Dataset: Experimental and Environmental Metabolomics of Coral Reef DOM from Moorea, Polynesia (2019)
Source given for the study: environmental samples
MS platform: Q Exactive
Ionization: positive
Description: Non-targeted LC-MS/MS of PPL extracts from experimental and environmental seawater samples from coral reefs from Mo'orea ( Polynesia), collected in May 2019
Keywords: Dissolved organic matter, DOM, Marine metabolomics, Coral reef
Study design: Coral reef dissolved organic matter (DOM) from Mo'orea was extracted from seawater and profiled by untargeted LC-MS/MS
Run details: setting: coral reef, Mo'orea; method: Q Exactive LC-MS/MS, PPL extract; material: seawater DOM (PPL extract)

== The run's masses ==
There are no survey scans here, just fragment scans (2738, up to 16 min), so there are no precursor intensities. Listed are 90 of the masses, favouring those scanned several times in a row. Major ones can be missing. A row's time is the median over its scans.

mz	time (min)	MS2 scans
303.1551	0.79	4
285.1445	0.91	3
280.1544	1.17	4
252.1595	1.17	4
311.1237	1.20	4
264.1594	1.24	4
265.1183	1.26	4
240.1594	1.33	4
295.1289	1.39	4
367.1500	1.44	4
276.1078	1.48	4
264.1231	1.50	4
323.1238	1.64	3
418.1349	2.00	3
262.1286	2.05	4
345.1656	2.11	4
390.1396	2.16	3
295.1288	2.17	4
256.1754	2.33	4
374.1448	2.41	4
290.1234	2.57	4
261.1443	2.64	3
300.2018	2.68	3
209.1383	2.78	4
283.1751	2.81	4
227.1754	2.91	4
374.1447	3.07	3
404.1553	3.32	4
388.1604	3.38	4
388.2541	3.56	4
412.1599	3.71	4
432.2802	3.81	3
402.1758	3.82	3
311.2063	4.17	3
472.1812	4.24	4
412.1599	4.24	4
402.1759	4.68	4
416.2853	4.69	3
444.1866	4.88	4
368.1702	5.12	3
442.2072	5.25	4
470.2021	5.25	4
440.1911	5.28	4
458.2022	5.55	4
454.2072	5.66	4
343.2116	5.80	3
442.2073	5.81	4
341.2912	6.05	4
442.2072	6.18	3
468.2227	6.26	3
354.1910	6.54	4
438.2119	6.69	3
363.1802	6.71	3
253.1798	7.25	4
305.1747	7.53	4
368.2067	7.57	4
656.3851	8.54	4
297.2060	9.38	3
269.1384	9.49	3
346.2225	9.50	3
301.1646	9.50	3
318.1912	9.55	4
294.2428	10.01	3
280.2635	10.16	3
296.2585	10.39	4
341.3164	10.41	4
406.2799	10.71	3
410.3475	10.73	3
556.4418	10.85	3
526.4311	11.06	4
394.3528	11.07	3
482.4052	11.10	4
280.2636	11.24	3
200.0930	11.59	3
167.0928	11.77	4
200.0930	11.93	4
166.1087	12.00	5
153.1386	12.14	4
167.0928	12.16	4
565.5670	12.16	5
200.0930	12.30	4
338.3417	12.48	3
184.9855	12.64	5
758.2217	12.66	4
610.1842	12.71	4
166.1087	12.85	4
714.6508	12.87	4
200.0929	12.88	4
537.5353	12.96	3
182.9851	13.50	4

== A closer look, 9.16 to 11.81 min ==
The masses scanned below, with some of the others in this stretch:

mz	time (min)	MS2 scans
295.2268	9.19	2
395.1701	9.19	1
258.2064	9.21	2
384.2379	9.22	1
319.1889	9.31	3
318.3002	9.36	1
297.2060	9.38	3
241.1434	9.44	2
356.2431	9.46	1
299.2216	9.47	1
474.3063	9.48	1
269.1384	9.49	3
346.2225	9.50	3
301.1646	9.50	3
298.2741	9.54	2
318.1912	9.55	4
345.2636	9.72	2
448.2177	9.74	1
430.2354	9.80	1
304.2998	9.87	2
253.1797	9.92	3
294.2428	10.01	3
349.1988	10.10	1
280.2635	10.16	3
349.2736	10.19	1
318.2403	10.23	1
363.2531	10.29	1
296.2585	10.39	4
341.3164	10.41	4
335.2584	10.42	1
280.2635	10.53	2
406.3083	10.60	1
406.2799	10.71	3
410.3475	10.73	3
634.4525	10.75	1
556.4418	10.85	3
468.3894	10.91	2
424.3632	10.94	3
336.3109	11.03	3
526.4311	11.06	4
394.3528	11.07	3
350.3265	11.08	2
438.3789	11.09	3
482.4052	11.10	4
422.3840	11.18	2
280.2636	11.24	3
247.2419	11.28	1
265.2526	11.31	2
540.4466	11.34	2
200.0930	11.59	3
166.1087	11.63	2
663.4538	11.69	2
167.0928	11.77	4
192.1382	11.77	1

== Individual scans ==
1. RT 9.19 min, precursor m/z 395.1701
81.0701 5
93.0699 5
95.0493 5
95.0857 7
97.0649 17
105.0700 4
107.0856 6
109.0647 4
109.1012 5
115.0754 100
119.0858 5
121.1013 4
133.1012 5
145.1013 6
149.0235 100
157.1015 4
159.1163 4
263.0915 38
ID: C20H27O8+; most likely C20H26O8 as [M+H]+. No structure assigned.
Peaks:
  m/z 81.0701 C6H9+
  m/z 93.0699 C7H9+
  m/z 95.0493 C6H7O+
  m/z 95.0857 C7H11+
  m/z 97.0649 C6H9O+
  m/z 105.0700 C8H9+
  m/z 107.0856 C8H11+
  m/z 109.1012 C8H13+
  m/z 115.0754 C6H11O2+
  m/z 119.0858 C9H11+
  m/z 121.1013 C9H13+
  m/z 133.1012 C10H13+
  m/z 145.1013 C11H13+
  m/z 149.0235 C8H5O3+
  m/z 157.1015 C12H13+
  m/z 159.1163 C12H15+
  m/z 263.0915 C14H15O5+
Candidates for C20H26O8 [M+H]+, with the chance of each:
  11% 6-[2-(5-carboxypentoxycarbonyl)benzoyl]oxyhexanoic acid, O=C(O)CCCCCOC(=O)c1ccccc1C(=O)OCCCCCC(=O)O
  8% CC1(C)OCC(COC(=O)c2ccccc2C(=O)OCC2COC(C)(C)O2)O1
  81% none of these

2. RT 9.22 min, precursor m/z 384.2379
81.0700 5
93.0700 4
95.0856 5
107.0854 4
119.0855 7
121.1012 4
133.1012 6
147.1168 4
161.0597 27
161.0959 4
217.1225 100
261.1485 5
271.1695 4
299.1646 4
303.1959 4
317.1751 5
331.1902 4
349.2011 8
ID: Composition C20H34NO6+; not identified further. A better scan would help confirm this. Some main peaks are unassigned, so the spectrum may be mixed.

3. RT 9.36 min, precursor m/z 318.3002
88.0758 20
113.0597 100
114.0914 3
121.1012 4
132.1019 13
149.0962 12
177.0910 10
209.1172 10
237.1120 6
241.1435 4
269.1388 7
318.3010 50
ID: Best ion formula, uncertain: C18H40NO3+.
Peaks:
  m/z 88.0758 C4H10NO+
  m/z 113.0597 C6H9O2+
  m/z 121.1012 C9H13+
  m/z 132.1019 C6H14NO2+
  m/z 318.3010 C18H40NO3+ precursor

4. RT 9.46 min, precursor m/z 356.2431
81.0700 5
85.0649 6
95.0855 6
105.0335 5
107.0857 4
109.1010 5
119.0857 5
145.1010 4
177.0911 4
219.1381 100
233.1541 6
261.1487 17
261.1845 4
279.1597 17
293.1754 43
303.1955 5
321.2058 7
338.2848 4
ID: C19H34NO5+; most likely C19H30O5 as [M+NH4]+. No structure assigned.

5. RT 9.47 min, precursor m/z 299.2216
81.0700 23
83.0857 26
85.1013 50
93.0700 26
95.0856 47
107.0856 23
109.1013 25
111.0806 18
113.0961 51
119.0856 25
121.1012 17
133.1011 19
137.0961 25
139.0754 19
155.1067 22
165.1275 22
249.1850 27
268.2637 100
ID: C17H31O4+; most likely C17H30O4 as [M+H]+. No structure assigned.
Peaks:
  m/z 81.0700 C6H9+
  m/z 83.0857 C6H11+
  m/z 85.1013 C6H13+
  m/z 93.0700 C7H9+
  m/z 95.0856 C7H11+
  m/z 107.0856 C8H11+
  m/z 109.1013 C8H13+
  m/z 111.0806 C7H11O+
  m/z 113.0961 C7H13O+
  m/z 119.0856 C9H11+
  m/z 121.1012 C9H13+
  m/z 133.1011 C10H13+
  m/z 137.0961 C9H13O+
  m/z 139.0754 C8H11O2+
  m/z 155.1067 C9H15O2+
  m/z 165.1275 C11H17O+
  m/z 249.1850 C16H25O2+

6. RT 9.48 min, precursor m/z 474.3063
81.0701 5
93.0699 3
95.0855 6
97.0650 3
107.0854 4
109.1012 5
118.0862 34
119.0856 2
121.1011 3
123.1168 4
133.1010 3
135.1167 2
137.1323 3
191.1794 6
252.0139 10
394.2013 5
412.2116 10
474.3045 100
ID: Best ion formula, uncertain: C24H44NO8+. A better scan would help confirm this.
Peaks:
  m/z 81.0701 C6H9+
  m/z 93.0699 C7H9+
  m/z 95.0855 C7H11+
  m/z 97.0650 C6H9O+
  m/z 107.0854 C8H11+
  m/z 109.1012 C8H13+
  m/z 119.0856 C9H11+
  m/z 121.1011 C9H13+
  m/z 123.1168 C9H15+
  m/z 133.1010 C10H13+
  m/z 135.1167 C10H15+
  m/z 137.1323 C10H17+
  m/z 191.1794 C14H23+
  m/z 474.3045 C24H44NO8+ precursor

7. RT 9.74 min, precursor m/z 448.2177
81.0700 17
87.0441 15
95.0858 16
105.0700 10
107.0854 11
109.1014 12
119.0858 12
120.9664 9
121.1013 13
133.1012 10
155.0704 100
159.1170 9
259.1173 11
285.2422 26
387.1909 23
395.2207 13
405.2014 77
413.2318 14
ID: C20H34NO10+; most likely C20H30O10 as [M+NH4]+. No structure assigned.
Peaks:
  m/z 81.0700 C6H9+
  m/z 87.0441 C4H7O2+
  m/z 95.0858 C7H11+
  m/z 105.0700 C8H9+
  m/z 107.0854 C8H11+
  m/z 109.1014 C8H13+
  m/z 119.0858 C9H11+
  m/z 121.1013 C9H13+
  m/z 133.1012 C10H13+
  m/z 155.0704 C8H11O3+
  m/z 159.1170 C12H15+
  m/z 259.1173 C12H19O6+
  m/z 285.2422 C17H33O3+
Candidates for C20H30O10 [M+NH4]+, with the chance of each:
  44% CC1CC(=O)OC(C)CC(=O)OC(C)CC(=O)OC(C)CC(=O)OC(C)CC(=O)O1
  56% none of these

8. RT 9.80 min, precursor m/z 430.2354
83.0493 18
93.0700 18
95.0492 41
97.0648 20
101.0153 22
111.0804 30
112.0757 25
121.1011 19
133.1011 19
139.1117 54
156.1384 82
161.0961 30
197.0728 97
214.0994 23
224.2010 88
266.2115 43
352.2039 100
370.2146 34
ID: C22H37ClNO5+; most likely C22H36ClNO5 as [M+H]+. No structure assigned.
Peaks:
  m/z 83.0493 C5H7O+
  m/z 93.0700 C7H9+
  m/z 95.0492 C6H7O+
  m/z 97.0648 C6H9O+
  m/z 101.0153 C5H6Cl+
  m/z 111.0804 C7H11O+
  m/z 112.0757 C6H10NO+
  m/z 121.1011 C9H13+
  m/z 133.1011 C10H13+
  m/z 139.1117 C9H15O+
  m/z 156.1384 C9H18NO+
  m/z 161.0961 C11H13O+
  m/z 197.0728 C11H14ClO+
  m/z 214.0994 C11H17ClNO+
  m/z 224.2010 C14H26NO+
  m/z 266.2115 C16H28NO2+
  m/z 352.2039 C20H31ClNO2+ loss of C2H6O3
  m/z 370.2146 C20H33ClNO3+ loss of C2H4O2

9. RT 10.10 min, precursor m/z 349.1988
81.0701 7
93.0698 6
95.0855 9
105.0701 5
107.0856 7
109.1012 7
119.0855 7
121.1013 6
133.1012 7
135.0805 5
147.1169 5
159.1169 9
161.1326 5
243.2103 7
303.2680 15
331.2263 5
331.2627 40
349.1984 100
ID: C18H30NaO5+; most likely C18H30O5 as [M+Na]+. No structure assigned. This ion alone may not settle the call.
Peaks:
  m/z 81.0701 C6H9+
  m/z 93.0698 C7H9+
  m/z 95.0855 C7H11+
  m/z 105.0701 C8H9+
  m/z 107.0856 C8H11+
  m/z 109.1012 C8H13+
  m/z 119.0855 C9H11+
  m/z 121.1013 C9H13+
  m/z 133.1012 C10H13+
  m/z 135.0805 C9H11O+
  m/z 147.1169 C11H15+
  m/z 159.1169 C12H15+
  m/z 161.1326 C12H17+
  m/z 349.1984 C18H30NaO5+ precursor

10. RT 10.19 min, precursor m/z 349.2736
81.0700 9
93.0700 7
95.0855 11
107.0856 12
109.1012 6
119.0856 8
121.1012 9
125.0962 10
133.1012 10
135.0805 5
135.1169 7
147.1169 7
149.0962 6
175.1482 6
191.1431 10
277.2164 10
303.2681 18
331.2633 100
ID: Composition C22H37O3+; not identified further.
Peaks:
  m/z 81.0700 C6H9+
  m/z 93.0700 C7H9+
  m/z 95.0855 C7H11+
  m/z 107.0856 C8H11+
  m/z 109.1012 C8H13+
  m/z 119.0856 C9H11+
  m/z 121.1012 C9H13+
  m/z 125.0962 C8H13O+
  m/z 133.1012 C10H13+
  m/z 135.0805 C9H11O+
  m/z 135.1169 C10H15+
  m/z 147.1169 C11H15+
  m/z 149.0962 C10H13O+
  m/z 175.1482 C13H19+
  m/z 191.1431 C13H19O+
  m/z 277.2164 C18H29O2+ loss of C4H8O
  m/z 303.2681 C21H35O+ loss of CH2O2
  m/z 331.2633 C22H35O2+ loss of H2O
Candidates for C22H36O3 [M+H]+, with the chance of each:
  6% CC=Cc1oc(CCCCCCCCCCCCC(=O)O)c(C)c1C (in silico)
  6% CCCC=Cc1oc(CCCCCCCCCCC(=O)O)c(C)c1C
  88% none of these

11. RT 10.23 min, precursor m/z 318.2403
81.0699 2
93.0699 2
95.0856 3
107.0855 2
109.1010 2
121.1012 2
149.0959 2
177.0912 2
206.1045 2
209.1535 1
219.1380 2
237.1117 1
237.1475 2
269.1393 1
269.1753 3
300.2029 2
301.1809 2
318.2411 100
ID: Composition C18H33NNaO2+; not identified further. This ion alone may not settle the call.
Peaks:
  m/z 81.0699 C6H9+
  m/z 93.0699 C7H9+
  m/z 95.0856 C7H11+
  m/z 107.0855 C8H11+
  m/z 109.1010 C8H13+
  m/z 121.1012 C9H13+
  m/z 149.0959 C10H13O+
  m/z 209.1535 C13H21O2+
  m/z 318.2411 C18H33NNaO2+ precursor

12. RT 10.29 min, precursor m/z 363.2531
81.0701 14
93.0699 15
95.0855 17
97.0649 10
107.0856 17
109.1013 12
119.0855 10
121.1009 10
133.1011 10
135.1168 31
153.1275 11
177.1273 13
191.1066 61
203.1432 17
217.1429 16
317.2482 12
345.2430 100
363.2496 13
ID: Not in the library, but it fragments like 6-Oxocativic acid (CC1=CC(=O)C2C(C)(C)CCCC2(C)C1CCC(C)CC(=O)O) offset by +42.0106 = +C2H2O. Formula C22H34O4, [M+H]+. The formula is firmer than the structure.
Peaks:
  m/z 81.0701 C6H9+
  m/z 93.0699 C7H9+
  m/z 95.0855 C7H11+
  m/z 97.0649 C6H9O+
  m/z 107.0856 C8H11+
  m/z 109.1013 C8H13+
  m/z 119.0855 C9H11+
  m/z 121.1009 C9H13+
  m/z 133.1011 C10H13+
  m/z 135.1168 C10H15+
  m/z 153.1275 C10H17O+
  m/z 177.1273 C12H17O+
  m/z 191.1066 C12H15O2+
  m/z 203.1432 C14H19O+
  m/z 317.2482 C21H33O2+ loss of CH2O2
  m/z 345.2430 C22H33O3+ loss of H2O
  m/z 363.2496 C22H35O4+ precursor

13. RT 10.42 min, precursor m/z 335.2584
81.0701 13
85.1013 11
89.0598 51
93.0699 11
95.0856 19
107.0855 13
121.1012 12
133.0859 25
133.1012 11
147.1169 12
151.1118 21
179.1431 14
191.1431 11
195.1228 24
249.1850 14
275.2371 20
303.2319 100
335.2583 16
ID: Composition C21H35O3+; not identified further.
Peaks:
  m/z 81.0701 C6H9+
  m/z 85.1013 C6H13+
  m/z 93.0699 C7H9+
  m/z 95.0856 C7H11+
  m/z 107.0855 C8H11+
  m/z 121.1012 C9H13+
  m/z 133.1012 C10H13+
  m/z 147.1169 C11H15+
  m/z 151.1118 C10H15O+
  m/z 179.1431 C12H19O+
  m/z 191.1431 C13H19O+
  m/z 249.1850 C16H25O2+ loss of C5H10O
  m/z 275.2371 C19H31O+ loss of C2H4O2
  m/z 303.2319 C20H31O2+ loss of CH4O
  m/z 335.2583 C21H35O3+ precursor

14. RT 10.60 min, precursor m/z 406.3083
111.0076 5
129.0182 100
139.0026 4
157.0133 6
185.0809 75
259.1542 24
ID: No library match. Candidate ion formulas, none certain: C21H45NO4P+ 0.39. Low-mass fragments fit 157.0133 C6H5O5+, 129.0182 C5H5O4+.

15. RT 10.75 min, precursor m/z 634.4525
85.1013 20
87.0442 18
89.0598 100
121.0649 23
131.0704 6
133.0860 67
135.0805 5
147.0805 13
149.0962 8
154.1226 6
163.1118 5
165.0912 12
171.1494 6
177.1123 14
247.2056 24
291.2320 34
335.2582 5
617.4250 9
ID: Composition C33H64NO10+; not identified further.
Peaks:
  m/z 85.1013 C6H13+
  m/z 87.0442 C4H7O2+
  m/z 89.0598 C4H9O2+
  m/z 121.0649 C8H9O+
  m/z 131.0704 C6H11O3+
  m/z 133.0860 C6H13O3+
  m/z 135.0805 C9H11O+
  m/z 147.0805 C10H11O+
  m/z 149.0962 C10H13O+
  m/z 154.1226 C9H16NO+
  m/z 163.1118 C11H15O+
  m/z 165.0912 C10H13O2+
  m/z 177.1123 C8H17O4+
  m/z 247.2056 C17H27O+
  m/z 291.2320 C19H31O2+
  m/z 335.2582 C21H35O3+
  m/z 617.4250 C33H61O10+ loss of NH3

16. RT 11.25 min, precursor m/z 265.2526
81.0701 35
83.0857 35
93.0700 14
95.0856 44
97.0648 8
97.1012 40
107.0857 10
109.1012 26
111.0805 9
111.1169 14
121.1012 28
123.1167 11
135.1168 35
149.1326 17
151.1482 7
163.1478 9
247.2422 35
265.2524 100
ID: Composition C18H33O+; not identified further.
Peaks:
  m/z 81.0701 C6H9+
  m/z 83.0857 C6H11+
  m/z 93.0700 C7H9+
  m/z 95.0856 C7H11+
  m/z 97.0648 C6H9O+
  m/z 97.1012 C7H13+
  m/z 107.0857 C8H11+
  m/z 109.1012 C8H13+
  m/z 111.0805 C7H11O+
  m/z 111.1169 C8H15+
  m/z 121.1012 C9H13+
  m/z 123.1167 C9H15+
  m/z 135.1168 C10H15+
  m/z 149.1326 C11H17+
  m/z 151.1482 C11H19+
  m/z 163.1478 C12H19+
  m/z 247.2422 C18H31+ loss of H2O
  m/z 265.2524 C18H33O+ precursor

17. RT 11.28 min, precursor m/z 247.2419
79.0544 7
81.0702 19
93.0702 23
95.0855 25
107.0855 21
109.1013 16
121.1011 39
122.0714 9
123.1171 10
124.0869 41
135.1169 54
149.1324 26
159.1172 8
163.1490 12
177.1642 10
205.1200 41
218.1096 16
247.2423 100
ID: Composition C18H31+; not identified further. Possibly formed in the source.
Peaks:
  m/z 79.0544 C6H7+
  m/z 81.0702 C6H9+
  m/z 93.0702 C7H9+
  m/z 95.0855 C7H11+
  m/z 107.0855 C8H11+
  m/z 109.1013 C8H13+
  m/z 121.1011 C9H13+
  m/z 123.1171 C9H15+
  m/z 135.1169 C10H15+
  m/z 149.1324 C11H17+ loss of C7H14
  m/z 163.1490 C12H19+ loss of C6H12
  m/z 177.1642 C13H21+ loss of C5H10
  m/z 247.2423 C18H31+ precursor

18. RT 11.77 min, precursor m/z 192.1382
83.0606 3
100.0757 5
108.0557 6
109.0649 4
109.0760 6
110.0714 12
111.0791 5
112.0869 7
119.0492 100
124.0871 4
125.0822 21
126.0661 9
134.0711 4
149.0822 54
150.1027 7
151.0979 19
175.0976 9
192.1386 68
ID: Composition C12H18NO+; not identified further.

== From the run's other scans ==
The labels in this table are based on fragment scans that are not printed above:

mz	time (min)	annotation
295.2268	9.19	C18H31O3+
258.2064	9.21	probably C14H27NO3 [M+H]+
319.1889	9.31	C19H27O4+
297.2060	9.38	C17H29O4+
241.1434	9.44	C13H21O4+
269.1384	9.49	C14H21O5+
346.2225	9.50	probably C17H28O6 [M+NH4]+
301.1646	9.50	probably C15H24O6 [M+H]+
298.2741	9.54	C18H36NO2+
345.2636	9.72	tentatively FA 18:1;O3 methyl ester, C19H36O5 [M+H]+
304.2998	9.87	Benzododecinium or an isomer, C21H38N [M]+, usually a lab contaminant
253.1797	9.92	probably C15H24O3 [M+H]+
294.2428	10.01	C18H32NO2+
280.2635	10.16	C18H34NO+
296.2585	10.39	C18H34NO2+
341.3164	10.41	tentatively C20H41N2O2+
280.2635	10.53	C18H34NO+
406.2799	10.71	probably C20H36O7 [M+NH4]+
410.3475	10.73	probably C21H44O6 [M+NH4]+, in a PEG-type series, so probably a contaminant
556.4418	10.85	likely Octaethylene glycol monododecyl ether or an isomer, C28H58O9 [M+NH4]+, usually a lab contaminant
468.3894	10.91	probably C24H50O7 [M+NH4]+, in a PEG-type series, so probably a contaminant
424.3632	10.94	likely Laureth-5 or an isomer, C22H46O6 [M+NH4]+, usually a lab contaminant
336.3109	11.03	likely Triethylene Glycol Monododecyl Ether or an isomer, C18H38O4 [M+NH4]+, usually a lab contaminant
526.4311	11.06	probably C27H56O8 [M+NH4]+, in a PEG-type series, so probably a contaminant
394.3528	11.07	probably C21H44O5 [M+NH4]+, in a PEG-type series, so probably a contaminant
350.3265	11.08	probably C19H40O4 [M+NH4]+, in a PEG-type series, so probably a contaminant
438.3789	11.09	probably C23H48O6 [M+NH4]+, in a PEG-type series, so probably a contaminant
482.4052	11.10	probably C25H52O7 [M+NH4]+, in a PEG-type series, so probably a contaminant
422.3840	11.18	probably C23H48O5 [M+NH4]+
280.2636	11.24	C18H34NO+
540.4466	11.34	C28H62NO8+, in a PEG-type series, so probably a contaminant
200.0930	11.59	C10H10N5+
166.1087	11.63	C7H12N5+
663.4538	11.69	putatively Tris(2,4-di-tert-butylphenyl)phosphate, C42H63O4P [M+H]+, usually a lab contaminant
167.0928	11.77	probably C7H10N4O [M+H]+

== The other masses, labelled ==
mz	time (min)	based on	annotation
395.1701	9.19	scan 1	probably C20H26O8 [M+H]+
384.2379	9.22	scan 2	probably C20H34NO6+ (the spectrum may be mixed)
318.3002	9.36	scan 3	tentatively C18H40NO3+
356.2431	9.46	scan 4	probably C19H30O5 [M+NH4]+
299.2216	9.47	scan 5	probably C17H30O4 [M+H]+
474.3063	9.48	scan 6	tentatively C24H44NO8+
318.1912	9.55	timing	probably [M+NH4]+ of the molecule that gives 301.1646 (C15H24O6)
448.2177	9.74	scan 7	probably C20H30O10 [M+NH4]+
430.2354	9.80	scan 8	probably C22H36ClNO5 [M+H]+
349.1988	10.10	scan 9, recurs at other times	probably C18H30O5 [M+Na]+ (perhaps background, or a peak's tail)
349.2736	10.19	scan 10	C22H37O3+
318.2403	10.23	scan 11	probably C18H33NNaO2+
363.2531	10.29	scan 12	probably C22H34O4 [M+H]+
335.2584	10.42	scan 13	C21H35O3+
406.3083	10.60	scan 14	unknown
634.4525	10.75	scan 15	C33H64NO10+, in a PEG-type series, so probably a contaminant
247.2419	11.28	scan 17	C18H31+
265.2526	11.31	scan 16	C18H33O+
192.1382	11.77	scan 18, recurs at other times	probably C12H18NO+ (perhaps background, or a peak's tail)

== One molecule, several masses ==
- At 9.50 min, 2 masses probably come from one molecule, C15H24O6: 301.1646 [M+H]+ and 318.1912 [M+NH4]+.